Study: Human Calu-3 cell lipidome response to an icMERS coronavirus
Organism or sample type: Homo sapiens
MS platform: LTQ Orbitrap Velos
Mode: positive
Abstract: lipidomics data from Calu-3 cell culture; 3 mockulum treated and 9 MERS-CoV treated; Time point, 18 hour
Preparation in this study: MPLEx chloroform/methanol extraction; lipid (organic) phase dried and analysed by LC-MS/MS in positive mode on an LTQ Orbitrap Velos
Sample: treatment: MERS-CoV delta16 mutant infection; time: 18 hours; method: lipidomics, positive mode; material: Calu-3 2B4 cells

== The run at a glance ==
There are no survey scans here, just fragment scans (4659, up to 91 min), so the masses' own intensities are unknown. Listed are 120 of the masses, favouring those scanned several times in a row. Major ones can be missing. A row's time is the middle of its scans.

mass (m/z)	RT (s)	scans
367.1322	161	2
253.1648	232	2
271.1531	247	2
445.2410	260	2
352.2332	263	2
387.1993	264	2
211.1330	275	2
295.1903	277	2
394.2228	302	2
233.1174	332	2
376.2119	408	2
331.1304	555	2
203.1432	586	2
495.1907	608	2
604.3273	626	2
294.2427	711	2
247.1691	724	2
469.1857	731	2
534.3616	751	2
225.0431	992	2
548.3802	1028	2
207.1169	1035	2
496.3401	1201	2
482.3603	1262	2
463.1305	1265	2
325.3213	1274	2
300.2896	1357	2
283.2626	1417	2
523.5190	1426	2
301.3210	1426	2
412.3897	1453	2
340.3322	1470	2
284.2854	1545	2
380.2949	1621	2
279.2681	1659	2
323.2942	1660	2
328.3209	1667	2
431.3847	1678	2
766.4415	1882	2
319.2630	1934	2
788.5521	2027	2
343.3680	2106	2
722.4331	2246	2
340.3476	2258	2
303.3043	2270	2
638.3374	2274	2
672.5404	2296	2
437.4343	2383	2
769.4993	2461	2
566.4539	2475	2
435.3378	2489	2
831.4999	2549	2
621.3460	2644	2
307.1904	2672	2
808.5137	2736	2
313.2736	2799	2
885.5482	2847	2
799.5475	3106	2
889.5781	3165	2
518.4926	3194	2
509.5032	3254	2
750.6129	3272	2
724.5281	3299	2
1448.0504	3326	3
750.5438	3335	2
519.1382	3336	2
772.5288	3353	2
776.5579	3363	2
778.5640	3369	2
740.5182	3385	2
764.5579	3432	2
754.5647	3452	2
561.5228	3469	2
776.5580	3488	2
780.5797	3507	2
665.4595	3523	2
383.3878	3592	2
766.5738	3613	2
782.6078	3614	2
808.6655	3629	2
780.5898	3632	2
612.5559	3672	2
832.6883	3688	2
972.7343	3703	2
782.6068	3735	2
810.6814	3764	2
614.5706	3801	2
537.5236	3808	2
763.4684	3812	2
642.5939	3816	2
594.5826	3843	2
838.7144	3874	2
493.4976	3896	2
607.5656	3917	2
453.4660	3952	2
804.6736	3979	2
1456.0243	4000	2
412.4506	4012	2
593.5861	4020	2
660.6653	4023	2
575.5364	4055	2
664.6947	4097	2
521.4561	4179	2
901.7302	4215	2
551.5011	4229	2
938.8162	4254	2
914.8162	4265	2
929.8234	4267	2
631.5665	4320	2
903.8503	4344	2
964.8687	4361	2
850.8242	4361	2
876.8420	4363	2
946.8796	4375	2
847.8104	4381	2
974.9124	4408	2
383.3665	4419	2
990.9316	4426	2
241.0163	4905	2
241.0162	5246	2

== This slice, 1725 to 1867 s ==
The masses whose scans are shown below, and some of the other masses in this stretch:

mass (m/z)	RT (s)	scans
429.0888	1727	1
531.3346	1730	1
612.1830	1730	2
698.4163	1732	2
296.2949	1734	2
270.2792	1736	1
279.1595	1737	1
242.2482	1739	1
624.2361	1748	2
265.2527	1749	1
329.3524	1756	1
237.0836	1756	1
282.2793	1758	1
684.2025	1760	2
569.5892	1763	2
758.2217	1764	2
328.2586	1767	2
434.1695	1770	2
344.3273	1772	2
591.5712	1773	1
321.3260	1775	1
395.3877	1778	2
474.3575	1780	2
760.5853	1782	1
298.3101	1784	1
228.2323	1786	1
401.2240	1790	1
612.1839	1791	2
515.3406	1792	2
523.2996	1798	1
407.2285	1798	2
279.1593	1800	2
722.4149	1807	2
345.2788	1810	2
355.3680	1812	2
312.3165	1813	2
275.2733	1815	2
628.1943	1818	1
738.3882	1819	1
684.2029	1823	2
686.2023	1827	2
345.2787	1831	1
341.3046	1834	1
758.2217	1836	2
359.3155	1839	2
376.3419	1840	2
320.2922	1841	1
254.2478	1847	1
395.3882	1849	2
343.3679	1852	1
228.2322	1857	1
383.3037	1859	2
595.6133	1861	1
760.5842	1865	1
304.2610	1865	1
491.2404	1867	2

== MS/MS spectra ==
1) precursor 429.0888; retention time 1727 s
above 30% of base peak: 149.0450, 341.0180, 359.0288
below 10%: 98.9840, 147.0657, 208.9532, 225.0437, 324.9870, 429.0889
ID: Likely siloxane background ion. (p = 0.95)

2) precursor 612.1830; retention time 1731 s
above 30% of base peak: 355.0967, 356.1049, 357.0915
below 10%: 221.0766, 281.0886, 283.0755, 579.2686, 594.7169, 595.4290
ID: Likely siloxane background ion. This scan alone may not settle the call. (p = 0.93)

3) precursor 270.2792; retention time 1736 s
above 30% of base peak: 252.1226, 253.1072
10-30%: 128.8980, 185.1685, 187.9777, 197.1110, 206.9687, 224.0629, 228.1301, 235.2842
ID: Ion formula probably C17H36NO+. This scan alone may not settle the call.

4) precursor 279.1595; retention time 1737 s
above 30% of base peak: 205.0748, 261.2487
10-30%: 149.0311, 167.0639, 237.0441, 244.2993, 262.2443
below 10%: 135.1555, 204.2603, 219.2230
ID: Composition C16H23O4+; not identified further. This scan alone may not settle the call. Much of the strong signal is not assigned to this ion.

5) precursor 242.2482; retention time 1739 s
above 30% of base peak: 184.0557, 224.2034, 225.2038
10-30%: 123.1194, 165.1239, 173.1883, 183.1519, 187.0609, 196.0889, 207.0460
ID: No formula scored well. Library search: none.

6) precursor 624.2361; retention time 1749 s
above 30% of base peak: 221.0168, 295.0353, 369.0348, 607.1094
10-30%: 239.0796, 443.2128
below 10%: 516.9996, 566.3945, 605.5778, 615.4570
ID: Likely siloxane background ion. This scan alone may not settle the call. (p = 0.93)

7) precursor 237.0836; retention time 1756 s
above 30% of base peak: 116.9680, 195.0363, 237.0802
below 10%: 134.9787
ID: Likely inorganic or metal-containing ion. (p = 0.93)

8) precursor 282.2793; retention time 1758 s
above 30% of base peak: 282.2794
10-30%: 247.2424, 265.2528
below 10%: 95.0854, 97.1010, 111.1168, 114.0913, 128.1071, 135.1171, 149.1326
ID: A weak lead: FA 18:1 amide, C18H35NO, [M+H]+. (p = 0.61).
Peak formulas, by exact mass: m/z 95.0854 C7H11+; m/z 97.1010 C7H13+; m/z 111.1168 C8H15+; m/z 114.0913 C6H12NO+; m/z 128.1071 C7H14NO+; m/z 135.1171 C10H15+; m/z 149.1326 C11H17+; m/z 247.2424 C18H31+; m/z 265.2528 C18H33O+; m/z 282.2794 C18H36NO+ precursor

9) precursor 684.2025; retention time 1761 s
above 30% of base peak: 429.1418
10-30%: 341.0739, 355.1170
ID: Likely siloxane background ion. This scan alone may not settle the call. (p = 0.93)

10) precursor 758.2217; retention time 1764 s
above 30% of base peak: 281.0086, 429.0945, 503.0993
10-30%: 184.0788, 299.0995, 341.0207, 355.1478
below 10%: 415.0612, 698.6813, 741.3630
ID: Likely siloxane background ion. This scan alone may not settle the call. (p = 0.93)

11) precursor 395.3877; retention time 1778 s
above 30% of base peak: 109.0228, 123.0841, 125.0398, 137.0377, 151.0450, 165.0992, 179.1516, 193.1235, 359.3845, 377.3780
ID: Composition C26H51O2+; not identified further. This scan alone may not settle the call. Much of the strong signal is not assigned to this ion.

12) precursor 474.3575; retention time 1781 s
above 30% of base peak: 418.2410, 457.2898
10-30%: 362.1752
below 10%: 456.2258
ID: Composition C29H48NO4+; not identified further. This scan alone may not settle the call. Much of the strong signal is not assigned to this ion.

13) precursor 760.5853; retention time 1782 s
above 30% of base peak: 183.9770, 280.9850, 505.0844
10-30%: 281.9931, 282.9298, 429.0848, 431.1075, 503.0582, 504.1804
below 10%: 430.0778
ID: Ion formula probably C42H83NO8P+.

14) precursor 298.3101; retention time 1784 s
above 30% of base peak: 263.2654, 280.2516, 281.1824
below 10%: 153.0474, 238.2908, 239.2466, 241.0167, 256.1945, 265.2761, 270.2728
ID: Ion formula probably C19H40NO+.

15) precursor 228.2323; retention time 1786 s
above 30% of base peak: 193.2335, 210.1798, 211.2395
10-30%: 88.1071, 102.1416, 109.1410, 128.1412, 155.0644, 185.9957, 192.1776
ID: Ion formula probably C14H30NO+. This scan alone may not settle the call.

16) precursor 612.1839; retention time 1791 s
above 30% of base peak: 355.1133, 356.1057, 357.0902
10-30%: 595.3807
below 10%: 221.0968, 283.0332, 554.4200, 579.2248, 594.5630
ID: Likely siloxane background ion. This scan alone may not settle the call. (p = 0.93)

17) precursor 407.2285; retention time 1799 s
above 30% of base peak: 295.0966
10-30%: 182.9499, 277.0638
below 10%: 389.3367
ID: Composition C20H39O4S2+; not identified further. This scan alone may not settle the call. Much of the strong signal is not assigned to this ion.

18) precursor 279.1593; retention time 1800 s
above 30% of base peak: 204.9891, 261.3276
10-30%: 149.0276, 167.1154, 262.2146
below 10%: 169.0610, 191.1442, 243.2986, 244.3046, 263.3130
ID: Composition C16H23O4+; not identified further. This scan alone may not settle the call. Much of the strong signal is not assigned to this ion.

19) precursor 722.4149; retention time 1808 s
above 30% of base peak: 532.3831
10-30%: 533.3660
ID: Tentatively Antioxidant TH-1790, Cc1cc(C(C)(C)C)c(O)c(C)c1Cn1c(=O)n(Cc2c(C)cc(C(C)(C)C)c(O)c2C)c(=O)n(Cc2c(C)cc(C(C)(C)C)c(O)c2C)c1=O (C42H57N3O6, [M+Na]+). (p = 0.53). Likely class: Benzene and substituted derivatives. This scan alone may not settle the call.
Peak formulas, by exact mass: m/z 533.3660 C38H47NO+•
Structure candidates for C42H57N3O6 [M+Na]+, most likely first: Antioxidant TH-1790, Cc1cc(C(C)(C)C)c(O)c(C)c1Cn1c(=O)n(Cc2c(C)cc(C(C)(C)C)c(O)c2C)c(=O)n(Cc2c(C)cc(C(C)(C)C)c(O)c2C)c1=O: 53%; CCc1cc(Cn2c(=O)n(Cc3cc(CC)c(O)c(C(C)(C)C)c3)c(=O)n(Cc3cc(CC)c(O)c(C(C)(C)C)c3)c2=O)cc(C(C)(C)C)c1O: 3%; CC(C)c1cc(Cn2c(=O)n(Cc3cc(C(C)C)c(O)c(C(C)C)c3)c(=O)n(Cc3cc(C(C)C)c(O)c(C(C)C)c3)c2=O)cc(C(C)C)c1O: 3%; something else: 41%

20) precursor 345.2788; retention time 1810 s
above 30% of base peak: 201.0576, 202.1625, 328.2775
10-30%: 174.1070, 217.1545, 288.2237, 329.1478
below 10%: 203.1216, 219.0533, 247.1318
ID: Composition C23H37O2+; not identified further. This scan alone may not settle the call. Much of the strong signal is not assigned to this ion.

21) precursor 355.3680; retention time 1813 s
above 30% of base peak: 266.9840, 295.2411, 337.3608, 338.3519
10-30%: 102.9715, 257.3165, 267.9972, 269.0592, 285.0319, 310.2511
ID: Likely siloxane background ion. This scan alone may not settle the call. (p = 0.93)

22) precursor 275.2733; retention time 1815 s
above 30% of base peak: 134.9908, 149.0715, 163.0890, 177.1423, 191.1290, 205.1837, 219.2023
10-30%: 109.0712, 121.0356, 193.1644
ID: Composition C20H35+; not identified further. This scan alone may not settle the call. Much of the strong signal is not assigned to this ion.

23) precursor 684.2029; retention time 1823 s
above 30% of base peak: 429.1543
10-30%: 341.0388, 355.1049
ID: Likely siloxane background ion. This scan alone may not settle the call. (p = 0.93)

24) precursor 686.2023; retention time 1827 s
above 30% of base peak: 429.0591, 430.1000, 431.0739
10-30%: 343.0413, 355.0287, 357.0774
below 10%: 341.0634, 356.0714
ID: Likely siloxane background ion. This scan alone may not settle the call. (p = 0.93)

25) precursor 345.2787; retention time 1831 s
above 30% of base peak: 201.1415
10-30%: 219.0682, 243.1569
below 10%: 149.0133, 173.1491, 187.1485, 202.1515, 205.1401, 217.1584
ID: Composition C23H37O2+; not identified further. This scan alone may not settle the call.

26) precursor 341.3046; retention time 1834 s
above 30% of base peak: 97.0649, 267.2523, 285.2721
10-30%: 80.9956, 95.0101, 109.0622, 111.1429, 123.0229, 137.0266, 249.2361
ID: Ion formula probably C21H41O3+. This scan alone may not settle the call.

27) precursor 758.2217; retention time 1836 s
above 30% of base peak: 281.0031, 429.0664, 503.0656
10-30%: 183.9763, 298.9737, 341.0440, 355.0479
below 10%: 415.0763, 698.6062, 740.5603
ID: Likely siloxane background ion. This scan alone may not settle the call. (p = 0.93)

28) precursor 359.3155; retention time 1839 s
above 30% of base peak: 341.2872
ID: Ion formula probably C21H43O4+. This scan alone may not settle the call. Much of the strong signal is not assigned to this ion.

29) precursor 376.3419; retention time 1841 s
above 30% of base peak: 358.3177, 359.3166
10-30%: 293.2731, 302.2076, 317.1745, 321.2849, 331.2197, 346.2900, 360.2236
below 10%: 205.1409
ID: Ion formula probably C21H46NO4+.

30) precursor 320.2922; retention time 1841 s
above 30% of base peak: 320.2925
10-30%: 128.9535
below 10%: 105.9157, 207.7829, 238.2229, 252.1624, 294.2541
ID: Ion formula probably C19H39NNaO+. This ion alone may not settle the call.

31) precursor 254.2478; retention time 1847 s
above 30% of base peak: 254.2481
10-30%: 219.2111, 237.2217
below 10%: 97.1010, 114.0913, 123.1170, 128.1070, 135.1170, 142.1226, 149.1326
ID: Likely formula C16H31NO ([M+H]+, ion C16H32NO+). (p = 0.83).
Peak formulas, by exact mass: m/z 97.1010 C7H13+; m/z 114.0913 C6H12NO+; m/z 123.1170 C9H15+; m/z 128.1070 C7H14NO+; m/z 135.1170 C10H15+; m/z 142.1226 C8H16NO+; m/z 219.2111 C16H27+; m/z 237.2217 C16H29O+; m/z 254.2481 C16H32NO+ precursor

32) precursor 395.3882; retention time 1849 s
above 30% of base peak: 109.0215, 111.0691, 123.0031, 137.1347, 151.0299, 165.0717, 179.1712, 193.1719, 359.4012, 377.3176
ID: Composition C26H51O2+; not identified further. This scan alone may not settle the call. Much of the strong signal is not assigned to this ion.

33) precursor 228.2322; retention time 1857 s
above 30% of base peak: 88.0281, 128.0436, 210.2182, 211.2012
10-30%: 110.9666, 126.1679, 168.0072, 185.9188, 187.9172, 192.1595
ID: Ion formula probably C14H30NO+.

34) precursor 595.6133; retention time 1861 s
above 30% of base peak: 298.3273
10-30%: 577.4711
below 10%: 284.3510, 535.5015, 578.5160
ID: Ion formula probably C38H79N2O2+. Much of the strong signal is not assigned to this ion.

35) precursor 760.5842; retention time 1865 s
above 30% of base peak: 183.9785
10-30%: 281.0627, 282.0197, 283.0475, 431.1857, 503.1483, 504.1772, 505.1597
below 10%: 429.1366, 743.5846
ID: A weak lead: PC 34:1, C42H83NO8P, [M]+.

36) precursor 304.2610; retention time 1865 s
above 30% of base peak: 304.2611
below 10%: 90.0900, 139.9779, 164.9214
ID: Composition C18H35NNaO+; not identified further. This ion alone may not settle the call.

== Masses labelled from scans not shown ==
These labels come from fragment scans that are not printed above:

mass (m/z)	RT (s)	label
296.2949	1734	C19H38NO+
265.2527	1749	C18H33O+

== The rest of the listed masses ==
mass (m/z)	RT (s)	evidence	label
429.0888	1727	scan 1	probably a siloxane background ion
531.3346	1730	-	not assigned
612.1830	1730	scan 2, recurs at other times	probably a siloxane background ion (perhaps background, or a peak's tail)
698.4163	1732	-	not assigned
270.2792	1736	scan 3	tentatively C17H36NO+
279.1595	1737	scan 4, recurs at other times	probably C16H23O4+ (the spectrum may be mixed) (perhaps background, or a peak's tail)
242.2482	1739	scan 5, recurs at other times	not assigned (perhaps background, or a peak's tail)
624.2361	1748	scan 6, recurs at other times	probably a siloxane background ion (perhaps background, or a peak's tail)
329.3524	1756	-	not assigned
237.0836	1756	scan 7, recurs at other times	probably an inorganic or metal-containing ion (perhaps background, or a peak's tail)
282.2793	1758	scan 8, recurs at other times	tentatively FA 18:1 amide, C18H35NO [M+H]+, usually a lab contaminant (perhaps background, or a peak's tail)
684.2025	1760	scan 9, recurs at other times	probably a siloxane background ion (perhaps background, or a peak's tail)
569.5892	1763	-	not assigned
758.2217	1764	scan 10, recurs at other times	probably a siloxane background ion (perhaps background, or a peak's tail)
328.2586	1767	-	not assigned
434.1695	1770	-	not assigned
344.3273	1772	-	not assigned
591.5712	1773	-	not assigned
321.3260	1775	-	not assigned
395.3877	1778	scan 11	probably C26H51O2+ (the spectrum may be mixed)
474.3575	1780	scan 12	probably C29H48NO4+ (the spectrum may be mixed)
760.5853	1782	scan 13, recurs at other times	tentatively C42H83NO8P+ (perhaps background, or a peak's tail)
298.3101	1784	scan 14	tentatively C19H40NO+
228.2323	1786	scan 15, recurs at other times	tentatively C14H30NO+ (perhaps background, or a peak's tail)
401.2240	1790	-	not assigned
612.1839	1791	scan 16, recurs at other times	probably a siloxane background ion (perhaps background, or a peak's tail)
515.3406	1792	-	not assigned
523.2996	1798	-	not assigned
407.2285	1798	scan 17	probably C20H39O4S2+ (the spectrum may be mixed)
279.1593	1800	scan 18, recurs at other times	probably C16H23O4+ (the spectrum may be mixed) (perhaps background, or a peak's tail)
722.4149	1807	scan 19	tentatively Antioxidant TH-1790, C42H57N3O6 [M+Na]+, usually a lab contaminant
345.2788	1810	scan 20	probably C23H37O2+ (the spectrum may be mixed)
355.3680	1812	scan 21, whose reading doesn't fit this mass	not assigned
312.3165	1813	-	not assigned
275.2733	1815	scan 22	probably C20H35+ (the spectrum may be mixed)
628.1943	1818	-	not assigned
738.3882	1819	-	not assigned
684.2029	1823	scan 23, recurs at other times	probably a siloxane background ion (perhaps background, or a peak's tail)
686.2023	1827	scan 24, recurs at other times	probably a siloxane background ion (perhaps background, or a peak's tail)
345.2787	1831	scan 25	probably C23H37O2+
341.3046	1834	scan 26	tentatively C21H41O3+
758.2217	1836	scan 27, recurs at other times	probably a siloxane background ion (perhaps background, or a peak's tail)
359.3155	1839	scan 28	tentatively C21H43O4+ (the spectrum may be mixed)
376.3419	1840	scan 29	tentatively C21H46NO4+
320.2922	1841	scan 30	tentatively C19H39NNaO+
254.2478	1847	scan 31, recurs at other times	probably C16H31NO [M+H]+ (perhaps background, or a peak's tail)
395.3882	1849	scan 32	probably C26H51O2+ (the spectrum may be mixed)
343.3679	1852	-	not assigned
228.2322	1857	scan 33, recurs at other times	tentatively C14H30NO+ (perhaps background, or a peak's tail)
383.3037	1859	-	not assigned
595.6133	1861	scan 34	tentatively C38H79N2O2+ (the spectrum may be mixed)
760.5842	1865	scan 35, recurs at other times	tentatively PC 34:1, C42H83NO8P [M]+ (perhaps background, or a peak's tail)
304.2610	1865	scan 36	probably C18H35NNaO+
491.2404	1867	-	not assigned